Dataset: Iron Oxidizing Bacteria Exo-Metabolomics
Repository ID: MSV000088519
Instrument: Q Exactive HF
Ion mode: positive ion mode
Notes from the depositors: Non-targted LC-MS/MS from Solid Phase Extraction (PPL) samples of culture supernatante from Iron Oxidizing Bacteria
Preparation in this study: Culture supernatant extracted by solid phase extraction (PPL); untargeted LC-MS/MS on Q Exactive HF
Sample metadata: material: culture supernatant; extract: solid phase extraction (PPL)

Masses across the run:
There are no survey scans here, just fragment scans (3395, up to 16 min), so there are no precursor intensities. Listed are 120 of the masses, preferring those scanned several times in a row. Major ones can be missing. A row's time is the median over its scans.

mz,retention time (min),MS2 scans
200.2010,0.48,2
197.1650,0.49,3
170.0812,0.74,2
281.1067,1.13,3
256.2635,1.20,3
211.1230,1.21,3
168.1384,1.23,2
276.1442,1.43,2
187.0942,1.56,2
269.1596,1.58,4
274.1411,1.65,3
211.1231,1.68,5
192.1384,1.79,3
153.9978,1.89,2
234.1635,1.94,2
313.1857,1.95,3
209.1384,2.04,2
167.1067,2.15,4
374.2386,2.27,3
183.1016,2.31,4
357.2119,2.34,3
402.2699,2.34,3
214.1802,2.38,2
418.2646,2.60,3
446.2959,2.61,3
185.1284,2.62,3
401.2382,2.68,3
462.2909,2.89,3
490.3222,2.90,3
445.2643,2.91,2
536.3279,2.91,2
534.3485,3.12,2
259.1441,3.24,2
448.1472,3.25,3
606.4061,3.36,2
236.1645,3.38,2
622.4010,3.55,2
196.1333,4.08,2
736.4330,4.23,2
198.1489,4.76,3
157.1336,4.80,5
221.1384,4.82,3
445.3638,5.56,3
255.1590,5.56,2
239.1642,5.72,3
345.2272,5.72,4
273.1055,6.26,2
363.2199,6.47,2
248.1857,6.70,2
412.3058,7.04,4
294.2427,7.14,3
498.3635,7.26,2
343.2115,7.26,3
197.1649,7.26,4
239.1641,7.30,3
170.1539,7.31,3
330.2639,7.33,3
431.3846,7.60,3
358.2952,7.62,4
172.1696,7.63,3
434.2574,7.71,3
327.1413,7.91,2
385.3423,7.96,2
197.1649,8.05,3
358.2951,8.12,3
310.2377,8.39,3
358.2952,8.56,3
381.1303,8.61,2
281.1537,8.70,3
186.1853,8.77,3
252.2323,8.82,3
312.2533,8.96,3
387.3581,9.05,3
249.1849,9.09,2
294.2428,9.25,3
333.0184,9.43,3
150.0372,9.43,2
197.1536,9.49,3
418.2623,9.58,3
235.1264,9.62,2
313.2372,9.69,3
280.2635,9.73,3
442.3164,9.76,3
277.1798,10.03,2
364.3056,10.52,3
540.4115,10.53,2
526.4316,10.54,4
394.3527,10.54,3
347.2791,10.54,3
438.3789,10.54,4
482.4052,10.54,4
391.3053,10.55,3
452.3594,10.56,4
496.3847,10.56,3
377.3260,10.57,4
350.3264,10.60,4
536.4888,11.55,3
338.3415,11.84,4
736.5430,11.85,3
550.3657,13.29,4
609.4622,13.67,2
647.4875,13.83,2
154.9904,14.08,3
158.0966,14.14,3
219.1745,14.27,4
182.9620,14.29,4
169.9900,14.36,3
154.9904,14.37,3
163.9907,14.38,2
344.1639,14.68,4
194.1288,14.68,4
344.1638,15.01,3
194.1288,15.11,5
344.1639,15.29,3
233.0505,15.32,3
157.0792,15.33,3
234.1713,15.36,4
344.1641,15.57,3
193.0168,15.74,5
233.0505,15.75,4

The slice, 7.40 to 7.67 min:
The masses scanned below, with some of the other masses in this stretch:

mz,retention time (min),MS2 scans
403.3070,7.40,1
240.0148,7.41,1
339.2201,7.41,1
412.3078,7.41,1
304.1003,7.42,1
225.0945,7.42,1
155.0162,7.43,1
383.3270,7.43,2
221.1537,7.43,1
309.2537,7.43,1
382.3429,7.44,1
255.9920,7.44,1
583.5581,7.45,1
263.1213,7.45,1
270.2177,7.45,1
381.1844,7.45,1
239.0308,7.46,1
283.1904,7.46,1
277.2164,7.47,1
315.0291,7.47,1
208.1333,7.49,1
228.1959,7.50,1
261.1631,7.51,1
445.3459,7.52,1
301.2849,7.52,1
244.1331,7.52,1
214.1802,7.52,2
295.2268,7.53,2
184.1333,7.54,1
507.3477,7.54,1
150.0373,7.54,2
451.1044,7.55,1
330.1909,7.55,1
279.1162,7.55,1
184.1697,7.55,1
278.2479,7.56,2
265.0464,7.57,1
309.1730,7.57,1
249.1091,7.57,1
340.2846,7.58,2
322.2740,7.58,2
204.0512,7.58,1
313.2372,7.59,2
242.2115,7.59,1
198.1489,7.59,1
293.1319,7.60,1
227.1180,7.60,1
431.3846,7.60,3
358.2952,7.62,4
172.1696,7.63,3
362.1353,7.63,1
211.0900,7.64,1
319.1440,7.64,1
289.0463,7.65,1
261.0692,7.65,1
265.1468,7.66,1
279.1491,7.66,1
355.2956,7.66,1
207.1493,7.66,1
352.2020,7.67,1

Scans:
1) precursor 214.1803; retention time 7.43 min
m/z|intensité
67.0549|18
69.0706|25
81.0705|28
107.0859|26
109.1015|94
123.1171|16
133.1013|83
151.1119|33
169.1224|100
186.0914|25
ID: Tentative composition C12H24NO2+.
Annotated peaks: 67.0549 C5H7+; 69.0706 C5H9+; 81.0705 C6H9+; 107.0859 C8H11+; 109.1015 C8H13+; 123.1171 C9H15+ loss of C3H9NO2; 133.1013 C10H13+; 151.1119 C10H15O+; 169.1224 C10H17O2+ loss of C2H7N

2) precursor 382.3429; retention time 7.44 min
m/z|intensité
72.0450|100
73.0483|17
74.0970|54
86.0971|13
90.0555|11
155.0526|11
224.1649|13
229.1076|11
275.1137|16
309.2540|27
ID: Tentative formulas, best first: C22H44N3O2+, score 0.59. If right, neutral C22H43N3O2, [M+H]+. Assuming C22H44N3O2+: fragments: 309.2540 C18H33N2O2+, 224.1649 C13H22NO2+, 90.0555 C3H8NO2+, 86.0971 C5H12N+, 74.0970 C4H12N+, 72.0450 C3H6NO+. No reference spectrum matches.

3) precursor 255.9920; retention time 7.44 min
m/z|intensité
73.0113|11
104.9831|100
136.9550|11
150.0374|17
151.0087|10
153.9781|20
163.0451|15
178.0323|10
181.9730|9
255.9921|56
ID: Tentative composition C10H10NOS3+.
Annotated peaks: 73.0113 C3H5S+; 104.9831 C3H5S2+; 150.0374 C8H8NS+; 151.0087 C7H5NOS+•; 153.9781 C6H4NS2+; 163.0451 C9H9NS+•; 178.0323 C9H8NOS+ loss of CH2S2; 181.9730 C7H4NOS2+ loss of C3H6S; 255.9921 precursor

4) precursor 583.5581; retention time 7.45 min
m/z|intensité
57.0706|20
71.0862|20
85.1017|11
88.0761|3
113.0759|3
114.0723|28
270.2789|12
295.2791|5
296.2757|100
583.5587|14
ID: Low-mass fragments fit 85.1017 C6H13+, 71.0862 C5H11+. No confident formula. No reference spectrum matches.

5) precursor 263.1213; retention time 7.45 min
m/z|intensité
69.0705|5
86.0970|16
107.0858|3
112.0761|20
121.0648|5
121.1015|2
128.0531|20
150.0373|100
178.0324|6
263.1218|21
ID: Likely formula C14H18N2OS ([M+H]+, ion C14H19N2OS+). Likely class: Carboxylic acids and derivatives.
Annotated peaks: 69.0705 C5H9+; 86.0970 C5H12N+; 112.0761 C6H10NO+; 121.0648 C8H9O+; 128.0531 C6H10NS+; 150.0373 C8H8NS+; 178.0324 C9H8NOS+ loss of C5H11N; 263.1218 precursor

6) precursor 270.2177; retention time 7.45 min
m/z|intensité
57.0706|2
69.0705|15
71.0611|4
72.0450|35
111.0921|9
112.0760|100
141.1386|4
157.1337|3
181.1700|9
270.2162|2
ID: Tentative composition C14H28N3O2+.
Annotated peaks: 69.0705 C5H9+; 71.0611 C3H7N2+; 72.0450 C3H6NO+; 111.0921 C6H11N2+; 112.0760 C6H10NO+; 141.1386 C8H17N2+; 181.1700 C11H21N2+ loss of C3H7NO2; 270.2162 precursor

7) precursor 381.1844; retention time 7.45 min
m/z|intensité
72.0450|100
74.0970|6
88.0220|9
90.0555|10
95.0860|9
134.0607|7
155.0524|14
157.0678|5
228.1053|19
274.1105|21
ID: Low-mass fragments fit 95.0860 C7H11+, 90.0555 C3H8NO2+, 74.0970 C4H12N+, 72.0450 C3H6NO+. Tentative formulas, best first: C19H29N2O4S+, score 0.30. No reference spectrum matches.

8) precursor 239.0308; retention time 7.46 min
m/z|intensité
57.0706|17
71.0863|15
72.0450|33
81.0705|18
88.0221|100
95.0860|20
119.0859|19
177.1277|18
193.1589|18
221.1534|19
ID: Tentative formulas, best first: C10H11N2OS2+, score 0.68. If right, neutral C10H10N2OS2, [M+H]+. Assuming C10H11N2OS2+: fragments: 119.0859 C9H11+, 88.0221 C3H6NS+, 81.0705 C6H9+, 72.0450 C3H6NO+. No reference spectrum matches.

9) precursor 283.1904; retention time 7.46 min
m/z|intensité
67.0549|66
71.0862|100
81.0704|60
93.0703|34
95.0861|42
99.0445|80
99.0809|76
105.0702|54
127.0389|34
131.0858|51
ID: The ion is C16H27O4+.
Annotated peaks: 67.0549 C5H7+; 71.0862 C5H11+; 81.0704 C6H9+; 93.0703 C7H9+; 95.0861 C7H11+; 99.0445 C5H7O2+; 99.0809 C6H11O+; 105.0702 C8H9+; 127.0389 C6H7O3+; 131.0858 C10H11+

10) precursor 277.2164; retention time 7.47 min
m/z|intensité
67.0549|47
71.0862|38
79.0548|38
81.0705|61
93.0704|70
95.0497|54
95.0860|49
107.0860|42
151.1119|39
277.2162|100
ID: The ion is C18H29O2+.
Annotated peaks: 67.0549 C5H7+; 71.0862 C5H11+; 79.0548 C6H7+; 81.0705 C6H9+; 93.0704 C7H9+; 95.0497 C6H7O+; 95.0860 C7H11+; 107.0860 C8H11+; 151.1119 C10H15O+; 277.2162 precursor

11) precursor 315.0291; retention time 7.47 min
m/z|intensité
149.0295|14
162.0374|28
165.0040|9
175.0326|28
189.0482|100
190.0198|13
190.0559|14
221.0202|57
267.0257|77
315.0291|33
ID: Neutral losses: CH4S to 267.0257. Tentative formulas, best first: C11H11N2O7S+, score 0.33. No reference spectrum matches.

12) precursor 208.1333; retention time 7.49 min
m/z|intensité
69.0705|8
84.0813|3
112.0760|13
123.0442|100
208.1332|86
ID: The ion is C12H18NO2+. Likely class: Piperidines.
Annotated peaks: 69.0705 C5H9+; 112.0760 C6H10NO+ loss of C6H8O; 123.0442 C7H7O2+ loss of C5H11N; 208.1332 precursor

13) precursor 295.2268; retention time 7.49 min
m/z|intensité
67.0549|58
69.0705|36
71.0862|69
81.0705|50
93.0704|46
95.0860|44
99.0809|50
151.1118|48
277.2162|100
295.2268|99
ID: The ion is C18H31O3+.
Annotated peaks: 67.0549 C5H7+; 69.0705 C5H9+; 71.0862 C5H11+; 81.0705 C6H9+; 93.0704 C7H9+; 95.0860 C7H11+; 99.0809 C6H11O+; 151.1118 C10H15O+; 277.2162 C18H29O2+ loss of H2O; 295.2268 precursor

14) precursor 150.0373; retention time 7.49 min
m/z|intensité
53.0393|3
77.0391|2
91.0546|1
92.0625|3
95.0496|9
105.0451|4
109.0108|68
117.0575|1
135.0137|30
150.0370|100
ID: The ion is C8H8NS+.
Annotated peaks: 53.0393 C4H5+ loss of C4H3NS; 109.0108 C6H5S+ loss of C2H3N; 135.0137 C7H5NS+•; 150.0370 precursor

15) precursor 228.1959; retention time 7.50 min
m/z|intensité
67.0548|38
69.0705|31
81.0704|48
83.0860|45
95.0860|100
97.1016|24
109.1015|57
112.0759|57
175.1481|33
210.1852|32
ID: The ion is C13H26NO2+. Likely class: Fatty Acyls.
Annotated peaks: 67.0548 C5H7+; 69.0705 C5H9+; 81.0704 C6H9+; 83.0860 C6H11+; 95.0860 C7H11+; 97.1016 C7H13+; 109.1015 C8H13+; 112.0759 C6H10NO+; 175.1481 C13H19+ loss of 2 H2O + NH3; 210.1852 C13H24NO+ loss of H2O

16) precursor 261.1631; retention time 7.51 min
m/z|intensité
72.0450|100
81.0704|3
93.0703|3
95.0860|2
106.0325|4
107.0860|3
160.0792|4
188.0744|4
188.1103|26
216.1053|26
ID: Neutral losses: C2H7N to 216.1053. Tentative formulas, best first: C12H25N2O2S+, score 0.63. If right, neutral C12H24N2O2S, [M+H]+. Assuming C12H25N2O2S+: assigned product ions: 216.1053 C10H18NO2S+, 188.1103 C9H18NOS+, 72.0450 C3H6NO+. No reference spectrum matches.

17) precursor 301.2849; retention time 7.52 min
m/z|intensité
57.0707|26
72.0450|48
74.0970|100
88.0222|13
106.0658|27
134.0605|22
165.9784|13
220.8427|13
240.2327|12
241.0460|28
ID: Low-mass fragments fit 74.0970 C4H12N+, 72.0450 C3H6NO+. Tentative formulas, best first: C17H37N2O2+, score 0.34. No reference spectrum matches.

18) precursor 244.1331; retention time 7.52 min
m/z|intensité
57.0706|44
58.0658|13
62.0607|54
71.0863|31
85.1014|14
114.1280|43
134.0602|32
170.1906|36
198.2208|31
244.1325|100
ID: Tentative composition C15H18NO2+.
Annotated peaks: 57.0706 C4H9+; 58.0658 C3H8N+; 62.0607 C2H8NO+; 71.0863 C5H11+; 85.1014 C6H13+; 134.0602 C8H8NO+; 244.1325 precursor

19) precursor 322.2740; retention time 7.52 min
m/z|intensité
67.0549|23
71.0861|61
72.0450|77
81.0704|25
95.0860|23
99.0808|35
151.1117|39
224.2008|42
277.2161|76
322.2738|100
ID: The ion is C20H36NO2+.
Annotated peaks: 67.0549 C5H7+; 71.0861 C5H11+; 72.0450 C3H6NO+; 81.0704 C6H9+; 95.0860 C7H11+; 99.0808 C6H11O+; 151.1117 C10H15O+; 224.2008 C14H26NO+ loss of C6H10O; 277.2161 C18H29O2+ loss of C2H7N; 322.2738 precursor

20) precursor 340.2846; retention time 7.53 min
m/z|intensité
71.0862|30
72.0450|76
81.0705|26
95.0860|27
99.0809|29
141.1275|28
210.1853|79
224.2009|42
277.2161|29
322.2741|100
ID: The ion is C20H38NO3+.
Annotated peaks: 71.0862 C5H11+; 72.0450 C3H6NO+; 81.0705 C6H9+; 95.0860 C7H11+; 99.0809 C6H11O+; 141.1275 C9H17O+; 210.1853 C13H24NO+; 224.2009 C14H26NO+; 277.2161 C18H29O2+; 322.2741 C20H36NO2+ loss of H2O

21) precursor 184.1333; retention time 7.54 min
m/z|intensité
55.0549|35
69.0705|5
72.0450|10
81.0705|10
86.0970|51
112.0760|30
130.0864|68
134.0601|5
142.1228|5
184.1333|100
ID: The ion is C10H18NO2+.
Annotated peaks: 55.0549 C4H7+; 69.0705 C5H9+; 72.0450 C3H6NO+; 81.0705 C6H9+; 86.0970 C5H12N+ loss of C5H6O2; 112.0760 C6H10NO+ loss of C4H8O; 130.0864 C6H12NO2+ loss of C4H6; 142.1228 C8H16NO+ loss of C2H2O; 184.1333 precursor

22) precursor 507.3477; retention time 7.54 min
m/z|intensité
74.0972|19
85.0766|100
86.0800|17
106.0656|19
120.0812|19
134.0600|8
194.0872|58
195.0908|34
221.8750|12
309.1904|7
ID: Low-mass fragments fit 134.0600 C8H8NO+, 120.0812 C8H10N+, 106.0656 C7H8N+, 85.0766 C4H9N2+. No confident formula. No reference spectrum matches.

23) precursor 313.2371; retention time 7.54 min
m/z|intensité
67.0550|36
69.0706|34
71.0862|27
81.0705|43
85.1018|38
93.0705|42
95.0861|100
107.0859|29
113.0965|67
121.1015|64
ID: The ion is C18H33O4+.
Annotated peaks: 67.0550 C5H7+; 69.0706 C5H9+; 71.0862 C5H11+; 81.0705 C6H9+; 85.1018 C6H13+; 93.0705 C7H9+; 95.0861 C7H11+; 107.0859 C8H11+; 113.0965 C7H13O+; 121.1015 C9H13+

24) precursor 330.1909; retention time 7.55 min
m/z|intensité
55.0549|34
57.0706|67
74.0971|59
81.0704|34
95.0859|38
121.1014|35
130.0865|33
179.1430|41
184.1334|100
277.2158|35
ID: Tentative composition C16H28NO6+.
Annotated peaks: 55.0549 C4H7+; 57.0706 C4H9+; 74.0971 C4H12N+; 81.0704 C6H9+; 95.0859 C7H11+; 121.1014 C9H13+; 130.0865 C6H12NO2+; 179.1430 C12H19O+; 184.1334 C10H18NO2+

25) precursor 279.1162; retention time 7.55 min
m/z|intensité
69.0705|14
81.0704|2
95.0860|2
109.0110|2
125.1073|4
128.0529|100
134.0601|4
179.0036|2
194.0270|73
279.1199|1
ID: Likely formula C14H18N2O2S ([M+H]+, ion C14H19N2O2S+). Likely class: Benzene and substituted derivatives.
Structure candidates for C14H18N2O2S [M+H]+, most likely first: CN(C(=S)N1CCCCC1)c1ccc(C(=O)O)cc1 (in silico) (0.11); not listed (0.89)
Annotated peaks: 69.0705 C5H9+; 128.0529 C6H10NS+; 134.0601 C8H8NO+; 194.0270 C9H8NO2S+ loss of C5H11N; 279.1199 precursor

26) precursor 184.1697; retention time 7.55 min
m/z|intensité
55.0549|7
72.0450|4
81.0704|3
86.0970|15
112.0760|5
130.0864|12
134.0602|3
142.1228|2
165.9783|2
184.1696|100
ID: Likely formula C11H21NO ([M+H]+, ion C11H22NO+).
Annotated peaks: 55.0549 C4H7+; 72.0450 C3H6NO+; 81.0704 C6H9+; 86.0970 C5H12N+ loss of C6H10O; 112.0760 C6H10NO+ loss of C5H12; 142.1228 C8H16NO+ loss of C3H6; 184.1696 precursor

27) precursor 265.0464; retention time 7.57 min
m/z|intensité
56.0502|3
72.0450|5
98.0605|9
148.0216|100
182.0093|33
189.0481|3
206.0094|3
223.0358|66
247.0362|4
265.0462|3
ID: Likely formula C12H12N2OS2 ([M+H]+, ion C12H13N2OS2+).
Annotated peaks: 72.0450 C3H6NO+; 98.0605 C5H8NO+; 148.0216 C8H6NS+; 182.0093 C8H8NS2+ loss of C4H5NO; 223.0358 C10H11N2S2+ loss of C2H2O; 247.0362 C12H11N2S2+ loss of H2O; 265.0462 precursor

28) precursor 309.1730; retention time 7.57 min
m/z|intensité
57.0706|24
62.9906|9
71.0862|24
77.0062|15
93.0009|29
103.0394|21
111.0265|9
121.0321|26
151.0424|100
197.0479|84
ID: Tentative formulas, best first: C14H29O5S+, score 0.84; C17H26ClN2O+, score 0.14. If right, neutral C14H28O5S, [M+H]+. Assuming C14H29O5S+: assigned ions: 197.0479 C6H13O5S+, 151.0424 C5H11O3S+, 121.0321 C4H9O2S+, 111.0265 C6H7S+, 103.0394 C4H7O3+, 93.0009 C2H5O2S+, 77.0062 C2H5OS+, 71.0862 C5H11+, 62.9906 CH3OS+, 57.0706 C4H9+. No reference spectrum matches.

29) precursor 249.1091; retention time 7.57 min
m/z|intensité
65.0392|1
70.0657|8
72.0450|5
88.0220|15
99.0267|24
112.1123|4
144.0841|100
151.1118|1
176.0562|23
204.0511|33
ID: Neutral losses: C2H7N to 204.0511. Low-mass fragments fit 72.0450 C3H6NO+, 70.0657 C4H8N+. No confident formula. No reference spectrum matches.

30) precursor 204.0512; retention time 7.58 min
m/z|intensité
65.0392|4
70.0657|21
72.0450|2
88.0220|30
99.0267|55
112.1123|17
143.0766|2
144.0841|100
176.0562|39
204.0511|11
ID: Neutral losses: CO to 176.0562. Low-mass fragments fit 70.0657 C4H8N+. No confident formula. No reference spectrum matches.

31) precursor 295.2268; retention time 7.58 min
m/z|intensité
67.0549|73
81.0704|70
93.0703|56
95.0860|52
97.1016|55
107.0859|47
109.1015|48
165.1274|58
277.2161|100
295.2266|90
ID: The ion is C18H31O3+.
Annotated peaks: 67.0549 C5H7+; 81.0704 C6H9+; 93.0703 C7H9+; 95.0860 C7H11+; 97.1016 C7H13+; 107.0859 C8H11+; 109.1015 C8H13+; 165.1274 C11H17O+; 277.2161 C18H29O2+ loss of H2O; 295.2266 precursor

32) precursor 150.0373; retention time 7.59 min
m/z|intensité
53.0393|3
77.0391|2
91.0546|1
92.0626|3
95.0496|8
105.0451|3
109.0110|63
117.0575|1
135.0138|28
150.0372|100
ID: The ion is C8H8NS+.
Annotated peaks: 53.0393 C4H5+ loss of C4H3NS; 109.0110 C6H5S+ loss of C2H3N; 135.0138 C7H5NS+•; 150.0372 precursor

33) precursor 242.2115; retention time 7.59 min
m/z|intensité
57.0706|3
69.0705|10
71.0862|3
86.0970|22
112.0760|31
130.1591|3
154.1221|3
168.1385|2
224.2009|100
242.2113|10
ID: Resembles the [M+H]+ spectrum of 3-hydroxynonanoyl amylamine (CCCCCCC(O)CC(=O)NCCCCC, m/z 244.2271); the precursor differs by -H2. Likely C14H27NO2, observed as [M+H]+. Most simply two fewer hydrogens (one more ring or double bond), position undetermined. Treat the relationship as a lead only.
Annotated peaks: 57.0706 C4H9+; 69.0705 C5H9+; 71.0862 C5H11+; 86.0970 C5H12N+; 112.0760 C6H10NO+; 154.1221 C9H16NO+ loss of C5H12O; 168.1385 C10H18NO+ loss of C4H10O; 224.2009 C14H26NO+ loss of H2O; 242.2113 precursor

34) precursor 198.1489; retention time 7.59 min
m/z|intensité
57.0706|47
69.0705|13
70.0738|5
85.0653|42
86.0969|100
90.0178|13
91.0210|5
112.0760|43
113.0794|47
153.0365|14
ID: The ion is C11H20NO2+. Likely class: Carboxylic acids and derivatives.
Annotated peaks: 57.0706 C4H9+; 69.0705 C5H9+; 85.0653 C5H9O+; 86.0969 C5H12N+; 112.0760 C6H10NO+ loss of C5H10O

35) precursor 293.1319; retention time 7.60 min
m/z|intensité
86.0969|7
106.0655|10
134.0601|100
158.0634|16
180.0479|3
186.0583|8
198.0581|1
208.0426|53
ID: Likely formula C15H20N2O2S ([M+H]+, ion C15H21N2O2S+).
Structure candidates for C15H20N2O2S [M+H]+, most likely first: CN(C(=O)SCC(=O)N1CCCCC1)c1ccccc1 (in silico) (0.11); not listed (0.89)
Annotated peaks: 86.0969 C5H12N+; 106.0655 C7H8N+; 134.0601 C8H8NO+; 158.0634 C7H12NOS+; 186.0583 C8H12NO2S+; 208.0426 C10H10NO2S+ loss of C5H11N

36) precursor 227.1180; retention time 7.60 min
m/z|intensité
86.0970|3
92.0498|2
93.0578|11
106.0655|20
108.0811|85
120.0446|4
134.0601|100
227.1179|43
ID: The ion is C14H15N2O+. Likely class: Benzene and substituted derivatives.
Annotated peaks: 93.0578 C6H7N+•; 106.0655 C7H8N+; 108.0811 C7H10N+; 120.0446 C7H6NO+; 134.0601 C8H8NO+ loss of C6H7N; 227.1179 precursor

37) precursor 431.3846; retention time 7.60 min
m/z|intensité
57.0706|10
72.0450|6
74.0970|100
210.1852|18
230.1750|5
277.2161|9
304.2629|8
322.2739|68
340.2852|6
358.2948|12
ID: Low-mass fragments fit 74.0970 C4H12N+, 72.0450 C3H6NO+. No confident formula. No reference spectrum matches.

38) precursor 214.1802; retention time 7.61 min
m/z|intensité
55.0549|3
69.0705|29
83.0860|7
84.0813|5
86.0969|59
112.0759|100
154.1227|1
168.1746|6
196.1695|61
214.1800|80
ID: Likely formula C12H23NO2 ([M+H]+, ion C12H24NO2+).
Annotated peaks: 69.0705 C5H9+; 83.0860 C6H11+; 84.0813 C5H10N+; 86.0969 C5H12N+; 112.0759 C6H10NO+; 168.1746 C11H22N+ loss of CH2O2; 196.1695 C12H22NO+ loss of H2O; 214.1800 precursor

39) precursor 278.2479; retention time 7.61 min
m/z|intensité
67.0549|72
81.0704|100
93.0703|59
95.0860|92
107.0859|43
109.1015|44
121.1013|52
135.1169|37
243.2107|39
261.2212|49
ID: The ion is C18H32NO+.
Annotated peaks: 67.0549 C5H7+; 81.0704 C6H9+; 93.0703 C7H9+; 95.0860 C7H11+; 107.0859 C8H11+; 109.1015 C8H13+; 121.1013 C9H13+; 135.1169 C10H15+; 243.2107 C18H27+ loss of H2O + NH3; 261.2212 C18H29O+ loss of NH3

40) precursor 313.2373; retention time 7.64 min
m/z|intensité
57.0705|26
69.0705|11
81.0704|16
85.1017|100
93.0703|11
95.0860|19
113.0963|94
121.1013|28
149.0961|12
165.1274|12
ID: The ion is C18H33O4+.
Annotated peaks: 57.0705 C4H9+; 69.0705 C5H9+; 81.0704 C6H9+; 85.1017 C6H13+; 93.0703 C7H9+; 95.0860 C7H11+; 113.0963 C7H13O+; 121.1013 C9H13+; 149.0961 C10H13O+; 165.1274 C11H17O+

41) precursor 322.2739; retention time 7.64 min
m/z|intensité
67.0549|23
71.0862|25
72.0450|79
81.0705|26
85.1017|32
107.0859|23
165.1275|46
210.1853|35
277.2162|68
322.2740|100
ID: The ion is C20H36NO2+.
Annotated peaks: 67.0549 C5H7+; 71.0862 C5H11+; 72.0450 C3H6NO+; 81.0705 C6H9+; 85.1017 C6H13+; 107.0859 C8H11+; 165.1275 C11H17O+; 210.1853 C13H24NO+; 277.2162 C18H29O2+ loss of C2H7N; 322.2740 precursor

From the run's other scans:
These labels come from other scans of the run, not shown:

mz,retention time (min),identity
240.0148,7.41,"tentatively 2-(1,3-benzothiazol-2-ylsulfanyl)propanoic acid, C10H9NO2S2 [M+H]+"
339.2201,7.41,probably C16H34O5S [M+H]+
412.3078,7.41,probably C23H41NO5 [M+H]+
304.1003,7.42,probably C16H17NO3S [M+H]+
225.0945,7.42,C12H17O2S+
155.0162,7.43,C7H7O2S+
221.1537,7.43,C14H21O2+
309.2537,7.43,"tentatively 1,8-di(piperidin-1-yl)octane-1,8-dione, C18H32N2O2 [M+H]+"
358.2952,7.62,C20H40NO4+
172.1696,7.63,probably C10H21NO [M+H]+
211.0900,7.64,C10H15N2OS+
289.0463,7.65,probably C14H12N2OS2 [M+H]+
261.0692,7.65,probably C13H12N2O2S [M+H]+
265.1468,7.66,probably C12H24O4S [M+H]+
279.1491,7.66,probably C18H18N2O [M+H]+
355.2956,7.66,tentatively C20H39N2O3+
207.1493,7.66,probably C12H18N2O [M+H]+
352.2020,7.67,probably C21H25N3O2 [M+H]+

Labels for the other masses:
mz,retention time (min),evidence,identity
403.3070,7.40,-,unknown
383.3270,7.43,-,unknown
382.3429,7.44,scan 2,unknown
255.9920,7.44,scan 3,tentatively C10H10NOS3+
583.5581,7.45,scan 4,unknown
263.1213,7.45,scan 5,probably C14H18N2OS [M+H]+
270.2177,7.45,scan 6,tentatively C14H28N3O2+
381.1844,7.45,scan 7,unknown
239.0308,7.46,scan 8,unknown
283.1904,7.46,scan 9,C16H27O4+
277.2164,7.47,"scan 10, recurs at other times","C18H29O2+ (perhaps background, or a peak's tail)"
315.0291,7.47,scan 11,unknown
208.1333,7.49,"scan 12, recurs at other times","C12H18NO2+ (perhaps background, or a peak's tail)"
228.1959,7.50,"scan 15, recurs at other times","C13H26NO2+ (perhaps background, or a peak's tail)"
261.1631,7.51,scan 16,unknown
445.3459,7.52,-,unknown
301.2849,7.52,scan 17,unknown
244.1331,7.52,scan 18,tentatively C15H18NO2+
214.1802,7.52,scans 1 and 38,probably C12H23NO2 [M+H]+
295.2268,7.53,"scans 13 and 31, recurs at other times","C18H31O3+ (perhaps background, or a peak's tail)"
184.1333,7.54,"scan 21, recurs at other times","C10H18NO2+ (perhaps background, or a peak's tail)"
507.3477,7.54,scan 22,unknown
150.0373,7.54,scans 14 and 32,C8H8NS+
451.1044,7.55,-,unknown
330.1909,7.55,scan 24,tentatively C16H28NO6+
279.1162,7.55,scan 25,probably C14H18N2O2S [M+H]+
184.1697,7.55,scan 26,probably C11H21NO [M+H]+
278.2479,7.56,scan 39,C18H32NO+
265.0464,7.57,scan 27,probably C12H12N2OS2 [M+H]+
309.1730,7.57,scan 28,unknown
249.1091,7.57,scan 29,unknown
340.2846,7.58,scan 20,C20H38NO3+
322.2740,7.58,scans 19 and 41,C20H36NO2+
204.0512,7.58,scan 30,unknown
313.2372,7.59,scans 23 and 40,C18H33O4+
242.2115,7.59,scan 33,probably C14H27NO2 [M+H]+
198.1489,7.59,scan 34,C11H20NO2+
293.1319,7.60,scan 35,probably C15H20N2O2S [M+H]+
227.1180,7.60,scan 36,C14H15N2O+
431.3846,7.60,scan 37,unknown
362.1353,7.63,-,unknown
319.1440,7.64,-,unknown